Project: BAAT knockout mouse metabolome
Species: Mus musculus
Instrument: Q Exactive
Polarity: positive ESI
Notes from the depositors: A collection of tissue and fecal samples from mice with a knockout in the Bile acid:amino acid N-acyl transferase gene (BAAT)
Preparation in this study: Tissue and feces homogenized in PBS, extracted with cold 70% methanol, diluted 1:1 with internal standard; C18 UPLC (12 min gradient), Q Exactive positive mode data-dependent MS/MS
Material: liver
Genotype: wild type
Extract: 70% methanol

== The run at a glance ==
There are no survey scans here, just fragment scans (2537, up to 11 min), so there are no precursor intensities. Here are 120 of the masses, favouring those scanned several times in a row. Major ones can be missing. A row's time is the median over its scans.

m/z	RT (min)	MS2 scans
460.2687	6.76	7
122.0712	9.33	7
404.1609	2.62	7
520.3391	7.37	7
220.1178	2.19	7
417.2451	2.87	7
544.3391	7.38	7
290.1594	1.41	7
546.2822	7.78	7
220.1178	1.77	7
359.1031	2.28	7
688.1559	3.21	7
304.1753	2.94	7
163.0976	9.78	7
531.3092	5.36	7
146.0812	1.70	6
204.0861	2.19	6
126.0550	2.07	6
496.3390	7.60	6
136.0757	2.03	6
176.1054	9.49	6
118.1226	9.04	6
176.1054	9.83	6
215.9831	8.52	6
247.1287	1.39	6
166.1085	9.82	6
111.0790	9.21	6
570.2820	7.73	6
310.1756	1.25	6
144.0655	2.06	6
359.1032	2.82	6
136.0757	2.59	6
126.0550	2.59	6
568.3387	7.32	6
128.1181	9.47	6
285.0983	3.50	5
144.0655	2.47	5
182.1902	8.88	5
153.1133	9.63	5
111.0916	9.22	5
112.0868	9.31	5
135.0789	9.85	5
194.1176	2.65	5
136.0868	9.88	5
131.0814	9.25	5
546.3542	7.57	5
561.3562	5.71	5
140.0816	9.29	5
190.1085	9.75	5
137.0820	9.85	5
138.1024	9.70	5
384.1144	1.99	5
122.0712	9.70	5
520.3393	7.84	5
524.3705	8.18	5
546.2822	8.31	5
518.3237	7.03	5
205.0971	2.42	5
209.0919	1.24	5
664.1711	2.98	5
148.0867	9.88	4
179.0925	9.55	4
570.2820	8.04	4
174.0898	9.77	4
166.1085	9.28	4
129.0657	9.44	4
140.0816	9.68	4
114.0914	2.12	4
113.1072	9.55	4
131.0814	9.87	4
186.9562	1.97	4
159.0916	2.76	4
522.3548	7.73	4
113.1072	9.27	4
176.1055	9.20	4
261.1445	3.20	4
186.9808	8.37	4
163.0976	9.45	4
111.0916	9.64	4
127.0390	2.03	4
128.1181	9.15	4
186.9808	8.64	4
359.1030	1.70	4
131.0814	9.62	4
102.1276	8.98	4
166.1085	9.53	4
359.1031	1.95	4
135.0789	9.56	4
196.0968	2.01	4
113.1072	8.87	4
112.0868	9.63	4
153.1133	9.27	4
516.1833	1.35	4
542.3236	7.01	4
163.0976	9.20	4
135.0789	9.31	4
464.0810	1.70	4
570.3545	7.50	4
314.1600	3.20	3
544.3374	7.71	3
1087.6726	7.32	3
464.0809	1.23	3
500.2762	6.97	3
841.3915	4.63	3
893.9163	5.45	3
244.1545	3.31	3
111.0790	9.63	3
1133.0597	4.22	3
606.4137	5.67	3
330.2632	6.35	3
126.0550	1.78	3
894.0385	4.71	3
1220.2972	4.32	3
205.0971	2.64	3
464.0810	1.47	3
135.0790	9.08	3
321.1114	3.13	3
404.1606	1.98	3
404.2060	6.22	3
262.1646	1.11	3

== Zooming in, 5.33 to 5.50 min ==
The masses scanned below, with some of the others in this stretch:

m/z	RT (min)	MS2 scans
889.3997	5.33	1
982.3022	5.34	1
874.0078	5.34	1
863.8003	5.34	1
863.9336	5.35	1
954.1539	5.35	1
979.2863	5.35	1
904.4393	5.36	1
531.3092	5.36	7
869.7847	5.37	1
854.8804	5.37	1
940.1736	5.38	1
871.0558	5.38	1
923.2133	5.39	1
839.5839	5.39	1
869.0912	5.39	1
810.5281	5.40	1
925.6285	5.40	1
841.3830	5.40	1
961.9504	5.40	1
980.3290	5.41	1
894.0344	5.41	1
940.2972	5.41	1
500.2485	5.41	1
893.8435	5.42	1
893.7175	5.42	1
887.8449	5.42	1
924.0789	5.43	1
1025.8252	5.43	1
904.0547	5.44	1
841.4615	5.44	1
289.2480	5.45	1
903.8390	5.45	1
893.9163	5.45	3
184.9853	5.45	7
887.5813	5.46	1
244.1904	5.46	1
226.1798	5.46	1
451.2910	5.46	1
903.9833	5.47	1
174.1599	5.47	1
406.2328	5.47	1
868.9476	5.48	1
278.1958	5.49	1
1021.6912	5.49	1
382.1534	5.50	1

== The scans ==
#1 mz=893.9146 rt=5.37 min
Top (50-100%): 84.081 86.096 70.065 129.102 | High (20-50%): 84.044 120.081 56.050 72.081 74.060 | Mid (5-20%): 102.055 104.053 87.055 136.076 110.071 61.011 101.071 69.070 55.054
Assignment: Low-mass fragments fit 136.076 C8H10NO+, 129.102 C6H13N2O+, 120.081 C8H10N+, 110.071 C5H8N3+, 102.055 C4H8NO2+, 101.071 C4H9N2O+, 87.055 C3H7N2O+, 86.096 C5H12N+, 84.081 C5H10N+, 84.044 C4H6NO+, 74.060 C3H8NO+, 72.081 C4H10N+, 70.065 C4H8N+, 69.070 C5H9+, 56.050 C3H6N+, 55.054 C4H7+. Formula: undetermined. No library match.

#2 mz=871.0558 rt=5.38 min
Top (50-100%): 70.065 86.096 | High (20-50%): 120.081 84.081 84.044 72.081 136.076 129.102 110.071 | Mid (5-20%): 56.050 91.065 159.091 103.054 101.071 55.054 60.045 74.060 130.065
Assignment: Low-mass fragments fit 159.091 C10H11N2+, 136.076 C8H10NO+, 130.065 C9H8N+, 129.102 C6H13N2O+, 120.081 C8H10N+, 110.071 C5H8N3+, 103.054 C8H7+, 101.071 C4H9N2O+, 86.096 C5H12N+, 84.081 C5H10N+, 84.044 C4H6NO+, 74.060 C3H8NO+, 72.081 C4H10N+, 70.065 C4H8N+, 60.045 C2H6NO+, 56.050 C3H6N+, 55.054 C4H7+. Formula: undetermined. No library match.

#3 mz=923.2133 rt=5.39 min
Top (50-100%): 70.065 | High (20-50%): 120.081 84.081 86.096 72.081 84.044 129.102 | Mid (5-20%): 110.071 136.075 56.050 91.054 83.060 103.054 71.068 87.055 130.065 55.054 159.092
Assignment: Low-mass fragments fit 159.092 C10H11N2+, 136.075 C8H10NO+, 130.065 C9H8N+, 129.102 C6H13N2O+, 120.081 C8H10N+, 110.071 C5H8N3+, 103.054 C8H7+, 91.054 C7H7+, 87.055 C3H7N2O+, 86.096 C5H12N+, 84.081 C5H10N+, 84.044 C4H6NO+, 83.060 C4H7N2+, 72.081 C4H10N+, 70.065 C4H8N+, 56.050 C3H6N+, 55.054 C4H7+. Formula: undetermined. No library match.

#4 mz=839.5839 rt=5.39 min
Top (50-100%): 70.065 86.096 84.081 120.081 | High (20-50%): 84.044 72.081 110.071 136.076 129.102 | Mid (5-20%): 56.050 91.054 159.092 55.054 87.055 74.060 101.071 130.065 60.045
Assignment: Low-mass fragments fit 159.092 C10H11N2+, 136.076 C8H10NO+, 130.065 C9H8N+, 129.102 C6H13N2O+, 120.081 C8H10N+, 110.071 C5H8N3+, 101.071 C4H9N2O+, 91.054 C7H7+, 87.055 C3H7N2O+, 86.096 C5H12N+, 84.081 C5H10N+, 84.044 C4H6NO+, 74.060 C3H8NO+, 72.081 C4H10N+, 70.065 C4H8N+, 60.045 C2H6NO+, 56.050 C3H6N+, 55.054 C4H7+. Formula: undetermined. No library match.

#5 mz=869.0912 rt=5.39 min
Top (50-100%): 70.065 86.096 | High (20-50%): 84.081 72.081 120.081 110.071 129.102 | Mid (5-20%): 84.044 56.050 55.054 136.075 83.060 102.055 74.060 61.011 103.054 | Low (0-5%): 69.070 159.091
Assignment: Low-mass fragments fit 136.075 C8H10NO+, 129.102 C6H13N2O+, 120.081 C8H10N+, 110.071 C5H8N3+, 103.054 C8H7+, 102.055 C4H8NO2+, 86.096 C5H12N+, 84.081 C5H10N+, 84.044 C4H6NO+, 83.060 C4H7N2+, 74.060 C3H8NO+, 72.081 C4H10N+, 70.065 C4H8N+, 56.050 C3H6N+, 55.054 C4H7+. Formula: undetermined. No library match.

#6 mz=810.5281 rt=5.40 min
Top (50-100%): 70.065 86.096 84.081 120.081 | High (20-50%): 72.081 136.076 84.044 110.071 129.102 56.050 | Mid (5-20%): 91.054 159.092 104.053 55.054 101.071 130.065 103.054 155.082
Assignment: Low-mass fragments fit 159.092 C10H11N2+, 155.082 C7H11N2O2+, 136.076 C8H10NO+, 130.065 C9H8N+, 129.102 C6H13N2O+, 120.081 C8H10N+, 110.071 C5H8N3+, 103.054 C8H7+, 101.071 C4H9N2O+, 91.054 C7H7+, 86.096 C5H12N+, 84.081 C5H10N+, 84.044 C4H6NO+, 72.081 C4H10N+, 70.065 C4H8N+, 56.050 C3H6N+, 55.054 C4H7+. Formula: undetermined. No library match.

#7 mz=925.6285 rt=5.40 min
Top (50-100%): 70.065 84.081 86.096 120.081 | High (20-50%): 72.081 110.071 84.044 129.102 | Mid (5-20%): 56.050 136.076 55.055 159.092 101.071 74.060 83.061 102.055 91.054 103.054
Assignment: Low-mass fragments fit 159.092 C10H11N2+, 129.102 C6H13N2O+, 120.081 C8H10N+, 110.071 C5H8N3+, 103.054 C8H7+, 102.055 C4H8NO2+, 101.071 C4H9N2O+, 91.054 C7H7+, 86.096 C5H12N+, 84.081 C5H10N+, 84.044 C4H6NO+, 83.061 C4H7N2+, 74.060 C3H8NO+, 72.081 C4H10N+, 70.065 C4H8N+, 56.050 C3H6N+, 55.055 C4H7+. Formula: undetermined. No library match.

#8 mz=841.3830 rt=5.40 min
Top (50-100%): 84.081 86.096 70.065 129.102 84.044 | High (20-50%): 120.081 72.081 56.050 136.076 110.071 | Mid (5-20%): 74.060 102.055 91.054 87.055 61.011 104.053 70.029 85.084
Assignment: Low-mass fragments fit 136.076 C8H10NO+, 129.102 C6H13N2O+, 120.081 C8H10N+, 110.071 C5H8N3+, 102.055 C4H8NO2+, 91.054 C7H7+, 87.055 C3H7N2O+, 86.096 C5H12N+, 84.081 C5H10N+, 84.044 C4H6NO+, 74.060 C3H8NO+, 72.081 C4H10N+, 70.065 C4H8N+, 70.029 C3H4NO+, 56.050 C3H6N+. Formula: undetermined. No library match.

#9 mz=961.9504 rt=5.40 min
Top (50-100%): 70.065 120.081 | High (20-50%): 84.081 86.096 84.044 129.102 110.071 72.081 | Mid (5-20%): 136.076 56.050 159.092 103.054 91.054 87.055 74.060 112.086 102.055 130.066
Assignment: Low-mass fragments fit 159.092 C10H11N2+, 136.076 C8H10NO+, 129.102 C6H13N2O+, 120.081 C8H10N+, 112.086 C5H10N3+, 110.071 C5H8N3+, 103.054 C8H7+, 102.055 C4H8NO2+, 91.054 C7H7+, 87.055 C3H7N2O+, 86.096 C5H12N+, 84.081 C5H10N+, 84.044 C4H6NO+, 74.060 C3H8NO+, 72.081 C4H10N+, 70.065 C4H8N+, 56.050 C3H6N+. Formula: undetermined. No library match.

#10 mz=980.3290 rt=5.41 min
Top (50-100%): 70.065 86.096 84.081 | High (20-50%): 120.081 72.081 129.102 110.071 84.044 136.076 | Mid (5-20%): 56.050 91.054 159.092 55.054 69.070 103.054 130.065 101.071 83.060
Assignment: Low-mass fragments fit 159.092 C10H11N2+, 136.076 C8H10NO+, 130.065 C9H8N+, 129.102 C6H13N2O+, 120.081 C8H10N+, 110.071 C5H8N3+, 103.054 C8H7+, 101.071 C4H9N2O+, 91.054 C7H7+, 86.096 C5H12N+, 84.081 C5H10N+, 84.044 C4H6NO+, 83.060 C4H7N2+, 72.081 C4H10N+, 70.065 C4H8N+, 69.070 C5H9+, 56.050 C3H6N+, 55.054 C4H7+. Formula: undetermined. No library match.

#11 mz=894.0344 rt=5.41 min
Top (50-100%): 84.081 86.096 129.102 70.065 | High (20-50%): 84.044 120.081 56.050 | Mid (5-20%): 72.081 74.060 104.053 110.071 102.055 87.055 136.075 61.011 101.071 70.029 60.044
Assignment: Low-mass fragments fit 136.075 C8H10NO+, 129.102 C6H13N2O+, 120.081 C8H10N+, 110.071 C5H8N3+, 102.055 C4H8NO2+, 101.071 C4H9N2O+, 87.055 C3H7N2O+, 86.096 C5H12N+, 84.081 C5H10N+, 84.044 C4H6NO+, 74.060 C3H8NO+, 72.081 C4H10N+, 70.065 C4H8N+, 70.029 C3H4NO+, 60.044 C2H6NO+, 56.050 C3H6N+. Formula: undetermined. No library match.

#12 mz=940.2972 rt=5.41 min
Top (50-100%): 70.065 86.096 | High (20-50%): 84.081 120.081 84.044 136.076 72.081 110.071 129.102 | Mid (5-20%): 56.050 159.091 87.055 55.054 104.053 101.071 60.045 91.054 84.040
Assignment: Low-mass fragments fit 159.091 C10H11N2+, 136.076 C8H10NO+, 129.102 C6H13N2O+, 120.081 C8H10N+, 110.071 C5H8N3+, 101.071 C4H9N2O+, 91.054 C7H7+, 87.055 C3H7N2O+, 86.096 C5H12N+, 84.081 C5H10N+, 84.044 C4H6NO+, 72.081 C4H10N+, 70.065 C4H8N+, 60.045 C2H6NO+, 56.050 C3H6N+, 55.054 C4H7+. Formula: undetermined. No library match.

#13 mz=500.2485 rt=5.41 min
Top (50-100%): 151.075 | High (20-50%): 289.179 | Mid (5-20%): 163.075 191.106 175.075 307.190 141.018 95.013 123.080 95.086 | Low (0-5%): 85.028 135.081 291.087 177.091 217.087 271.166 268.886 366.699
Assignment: Likely formula C24H34O10 ([M+NH4]+, ion C24H38NO10+).
Assigned peaks:
  85.028 C4H5O2+
  95.013 C5H3O2+
  95.086 C7H11+
  123.080 C8H11O+
  135.081 C9H11O+
  141.018 C6H5O4+
  151.075 C9H11O2+
  163.075 C10H11O2+
  175.075 C11H11O2+
  177.091 C11H13O2+
  191.106 C12H15O2+
  289.179 C18H25O3+
  307.190 C18H27O4+

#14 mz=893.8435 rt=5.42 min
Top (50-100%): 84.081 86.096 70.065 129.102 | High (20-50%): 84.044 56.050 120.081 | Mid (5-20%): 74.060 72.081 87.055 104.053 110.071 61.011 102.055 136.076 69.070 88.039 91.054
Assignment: Low-mass fragments fit 136.076 C8H10NO+, 129.102 C6H13N2O+, 120.081 C8H10N+, 110.071 C5H8N3+, 102.055 C4H8NO2+, 91.054 C7H7+, 88.039 C3H6NO2+, 87.055 C3H7N2O+, 86.096 C5H12N+, 84.081 C5H10N+, 84.044 C4H6NO+, 74.060 C3H8NO+, 72.081 C4H10N+, 70.065 C4H8N+, 69.070 C5H9+, 56.050 C3H6N+. Formula: undetermined. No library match.

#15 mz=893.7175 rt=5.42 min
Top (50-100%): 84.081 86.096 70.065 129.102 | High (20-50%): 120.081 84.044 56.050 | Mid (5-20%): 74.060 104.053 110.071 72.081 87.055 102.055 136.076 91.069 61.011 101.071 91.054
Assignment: Low-mass fragments fit 136.076 C8H10NO+, 129.102 C6H13N2O+, 120.081 C8H10N+, 110.071 C5H8N3+, 102.055 C4H8NO2+, 101.071 C4H9N2O+, 91.054 C7H7+, 87.055 C3H7N2O+, 86.096 C5H12N+, 84.081 C5H10N+, 84.044 C4H6NO+, 74.060 C3H8NO+, 72.081 C4H10N+, 70.065 C4H8N+, 56.050 C3H6N+. Formula: undetermined. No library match.

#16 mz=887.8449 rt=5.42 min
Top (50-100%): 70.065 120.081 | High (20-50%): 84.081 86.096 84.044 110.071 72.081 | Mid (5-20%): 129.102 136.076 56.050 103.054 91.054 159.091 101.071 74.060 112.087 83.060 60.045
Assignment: Low-mass fragments fit 159.091 C10H11N2+, 136.076 C8H10NO+, 129.102 C6H13N2O+, 120.081 C8H10N+, 112.087 C5H10N3+, 110.071 C5H8N3+, 103.054 C8H7+, 101.071 C4H9N2O+, 91.054 C7H7+, 86.096 C5H12N+, 84.081 C5H10N+, 84.044 C4H6NO+, 83.060 C4H7N2+, 74.060 C3H8NO+, 72.081 C4H10N+, 70.065 C4H8N+, 60.045 C2H6NO+, 56.050 C3H6N+. Formula: undetermined. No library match.

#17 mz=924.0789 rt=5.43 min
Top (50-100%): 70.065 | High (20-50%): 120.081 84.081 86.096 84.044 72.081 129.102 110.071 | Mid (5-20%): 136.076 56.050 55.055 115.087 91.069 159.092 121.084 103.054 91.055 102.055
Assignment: Low-mass fragments fit 159.092 C10H11N2+, 136.076 C8H10NO+, 129.102 C6H13N2O+, 120.081 C8H10N+, 115.087 C5H11N2O+, 110.071 C5H8N3+, 103.054 C8H7+, 102.055 C4H8NO2+, 91.055 C7H7+, 86.096 C5H12N+, 84.081 C5H10N+, 84.044 C4H6NO+, 72.081 C4H10N+, 70.065 C4H8N+, 56.050 C3H6N+, 55.055 C4H7+. Formula: undetermined. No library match.

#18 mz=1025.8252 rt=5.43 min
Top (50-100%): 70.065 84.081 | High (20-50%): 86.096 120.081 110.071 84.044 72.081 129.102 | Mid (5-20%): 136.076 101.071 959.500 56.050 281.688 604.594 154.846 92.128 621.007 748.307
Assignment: Low-mass fragments fit 136.076 C8H10NO+, 129.102 C6H13N2O+, 120.081 C8H10N+, 110.071 C5H8N3+, 101.071 C4H9N2O+, 86.096 C5H12N+, 84.081 C5H10N+, 84.044 C4H6NO+, 72.081 C4H10N+, 70.065 C4H8N+, 56.050 C3H6N+. Formula: undetermined. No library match.

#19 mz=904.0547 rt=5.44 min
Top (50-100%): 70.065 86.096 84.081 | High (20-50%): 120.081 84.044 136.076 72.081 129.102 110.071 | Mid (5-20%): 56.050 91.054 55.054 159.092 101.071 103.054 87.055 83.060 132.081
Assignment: Low-mass fragments fit 159.092 C10H11N2+, 136.076 C8H10NO+, 132.081 C9H10N+, 129.102 C6H13N2O+, 120.081 C8H10N+, 110.071 C5H8N3+, 103.054 C8H7+, 101.071 C4H9N2O+, 91.054 C7H7+, 87.055 C3H7N2O+, 86.096 C5H12N+, 84.081 C5H10N+, 84.044 C4H6NO+, 83.060 C4H7N2+, 72.081 C4H10N+, 70.065 C4H8N+, 56.050 C3H6N+, 55.054 C4H7+. Formula: undetermined. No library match.

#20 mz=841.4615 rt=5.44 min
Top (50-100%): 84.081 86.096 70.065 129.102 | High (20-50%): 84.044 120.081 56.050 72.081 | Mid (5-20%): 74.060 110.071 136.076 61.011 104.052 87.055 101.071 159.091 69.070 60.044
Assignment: Low-mass fragments fit 159.091 C10H11N2+, 136.076 C8H10NO+, 129.102 C6H13N2O+, 120.081 C8H10N+, 110.071 C5H8N3+, 101.071 C4H9N2O+, 87.055 C3H7N2O+, 86.096 C5H12N+, 84.081 C5H10N+, 84.044 C4H6NO+, 74.060 C3H8NO+, 72.081 C4H10N+, 70.065 C4H8N+, 69.070 C5H9+, 60.044 C2H6NO+, 56.050 C3H6N+. Formula: undetermined. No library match.

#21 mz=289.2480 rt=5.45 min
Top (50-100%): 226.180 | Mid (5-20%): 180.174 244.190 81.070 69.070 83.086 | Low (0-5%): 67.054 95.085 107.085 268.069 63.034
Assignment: Tentative composition C15H33N2O3+.
Assigned peaks:
  67.054 C5H7+
  69.070 C5H9+
  81.070 C6H9+
  83.086 C6H11+
  95.085 C7H11+
  107.085 C8H11+
  180.174 C12H22N+
  226.180 C13H24NO2+
  244.190 C13H26NO3+

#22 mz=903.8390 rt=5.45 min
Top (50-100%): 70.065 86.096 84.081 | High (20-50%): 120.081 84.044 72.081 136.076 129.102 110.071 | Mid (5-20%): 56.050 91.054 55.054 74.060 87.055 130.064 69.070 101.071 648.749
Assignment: Low-mass fragments fit 136.076 C8H10NO+, 129.102 C6H13N2O+, 120.081 C8H10N+, 110.071 C5H8N3+, 101.071 C4H9N2O+, 91.054 C7H7+, 87.055 C3H7N2O+, 86.096 C5H12N+, 84.081 C5H10N+, 84.044 C4H6NO+, 74.060 C3H8NO+, 72.081 C4H10N+, 70.065 C4H8N+, 69.070 C5H9+, 56.050 C3H6N+, 55.054 C4H7+. Formula: undetermined. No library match.

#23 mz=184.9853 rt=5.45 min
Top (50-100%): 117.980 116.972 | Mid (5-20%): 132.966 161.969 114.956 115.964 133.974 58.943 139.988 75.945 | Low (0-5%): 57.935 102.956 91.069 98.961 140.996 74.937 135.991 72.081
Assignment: Likely inorganic or metal-containing ion.

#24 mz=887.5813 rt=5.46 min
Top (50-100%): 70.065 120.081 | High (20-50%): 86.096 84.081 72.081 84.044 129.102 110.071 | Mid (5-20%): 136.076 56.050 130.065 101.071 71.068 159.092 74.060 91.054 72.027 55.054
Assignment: Tentatively the lipid CAR 16:2;O3 (C23H41NO7, [2M+H]+). This ion alone may not settle the call.
Assigned peaks:
  55.054 C4H7+
  56.050 C3H6N+
  70.065 C4H8N+
  72.081 C4H10N+
  74.060 C3H8NO+
  84.044 C4H6NO+
  84.081 C5H10N+
  86.096 C5H12N+
  91.054 C7H7+
  101.071 C4H9N2O+
  120.081 C8H10N+
  129.102 C6H13N2O+
  130.065 C9H8N+
  136.076 C8H10NO+
  159.092 C10H11N2+

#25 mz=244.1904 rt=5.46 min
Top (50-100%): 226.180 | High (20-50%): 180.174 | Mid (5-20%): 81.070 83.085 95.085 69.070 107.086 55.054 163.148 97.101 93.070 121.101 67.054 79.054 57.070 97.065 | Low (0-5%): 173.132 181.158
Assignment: Likely formula C13H25NO3 ([M+H]+, ion C13H26NO3+). Likely class: Fatty Acyls.
Ranked candidates for C13H25NO3 [M+H]+:
  13-amino-13-oxotridecanoic acid, NC(=O)CCCCCCCCCCCC(=O)O (in silico) 0.21
  not listed 0.79
Assigned peaks:
  55.054 C4H7+
  57.070 C4H9+
  67.054 C5H7+
  69.070 C5H9+
  79.054 C6H7+
  81.070 C6H9+
  83.085 C6H11+
  93.070 C7H9+
  95.085 C7H11+
  97.065 C6H9O+
  97.101 C7H13+
  107.086 C8H11+
  121.101 C9H13+
  163.148 C12H19+
  173.132 C13H17+
  180.174 C12H22N+
  226.180 C13H24NO2+

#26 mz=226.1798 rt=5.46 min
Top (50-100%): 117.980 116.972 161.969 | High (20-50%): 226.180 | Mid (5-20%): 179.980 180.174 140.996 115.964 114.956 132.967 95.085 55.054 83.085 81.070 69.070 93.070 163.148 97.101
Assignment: Tentative composition C13H24NO2+. This scan alone may not settle the call. Much of the strong signal is not assigned to this ion.

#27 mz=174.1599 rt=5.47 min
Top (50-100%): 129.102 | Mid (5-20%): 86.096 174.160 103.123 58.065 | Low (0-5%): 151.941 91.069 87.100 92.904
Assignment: The ion is C8H20N3O+.
Ranked candidates for C8H19N3O [M+H]+:
  1-[3-(dimethylamino)propyl]-3-ethylurea, CCNC(=O)NCCCN(C)C 0.20
  not listed 0.80
Assigned peaks:
  58.065 C3H8N+
  86.096 C5H12N+
  103.123 C5H15N2+
  129.102 C6H13N2O+
  174.160 C8H20N3O+ (precursor)

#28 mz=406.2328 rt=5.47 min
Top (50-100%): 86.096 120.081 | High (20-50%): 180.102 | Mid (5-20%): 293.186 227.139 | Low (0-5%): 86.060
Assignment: Likely formula C21H31N3O5 ([M+H]+, ion C21H32N3O5+). Likely class: Polypeptides.
Ranked candidates for C21H31N3O5 [M+H]+:
  COC(=O)C(Cc1ccccc1)NC(=O)C(CC(C)C)NC(=O)C(C)NC(C)=O (in silico) 0.23
  not listed 0.77
Assigned peaks:
  86.096 C5H12N+
  120.081 C8H10N+
  180.102 C10H14NO2+
  227.139 C11H19N2O3+
  293.186 C16H25N2O3+

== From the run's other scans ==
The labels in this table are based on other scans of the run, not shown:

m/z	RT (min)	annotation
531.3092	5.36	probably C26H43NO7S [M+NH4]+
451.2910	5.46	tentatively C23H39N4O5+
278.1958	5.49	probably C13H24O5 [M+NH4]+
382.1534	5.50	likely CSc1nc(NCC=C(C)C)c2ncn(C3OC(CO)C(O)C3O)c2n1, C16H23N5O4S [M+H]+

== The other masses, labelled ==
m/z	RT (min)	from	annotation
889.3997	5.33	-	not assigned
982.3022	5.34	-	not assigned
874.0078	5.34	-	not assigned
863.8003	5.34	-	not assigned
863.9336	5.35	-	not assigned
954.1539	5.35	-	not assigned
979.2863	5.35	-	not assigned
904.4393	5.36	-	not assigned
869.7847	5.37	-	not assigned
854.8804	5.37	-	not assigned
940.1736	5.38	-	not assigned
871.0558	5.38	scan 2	not assigned
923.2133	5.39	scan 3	not assigned
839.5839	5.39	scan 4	not assigned
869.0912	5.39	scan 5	not assigned
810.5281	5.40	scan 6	not assigned
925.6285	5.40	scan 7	not assigned
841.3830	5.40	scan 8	not assigned
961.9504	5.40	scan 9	not assigned
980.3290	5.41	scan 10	not assigned
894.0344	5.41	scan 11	not assigned
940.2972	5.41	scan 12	not assigned
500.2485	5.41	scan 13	probably C24H34O10 [M+NH4]+
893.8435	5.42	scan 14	not assigned
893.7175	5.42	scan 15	not assigned
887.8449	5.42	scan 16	not assigned
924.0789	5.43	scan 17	not assigned
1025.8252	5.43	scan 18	not assigned
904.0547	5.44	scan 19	not assigned
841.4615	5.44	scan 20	not assigned
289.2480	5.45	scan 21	tentatively C15H33N2O3+
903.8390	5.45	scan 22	not assigned
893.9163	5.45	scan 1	not assigned
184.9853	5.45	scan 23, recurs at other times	probably an inorganic or metal-containing ion (perhaps background, or a peak's tail)
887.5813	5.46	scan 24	tentatively CAR 16:2;O3, C23H41NO7 [2M+H]+
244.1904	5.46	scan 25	probably C13H25NO3 [M+H]+
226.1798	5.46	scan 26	tentatively C13H24NO2+ (the spectrum may be mixed)
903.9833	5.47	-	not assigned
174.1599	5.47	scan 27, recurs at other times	C8H20N3O+ (perhaps background, or a peak's tail)
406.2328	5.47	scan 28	probably C21H31N3O5 [M+H]+
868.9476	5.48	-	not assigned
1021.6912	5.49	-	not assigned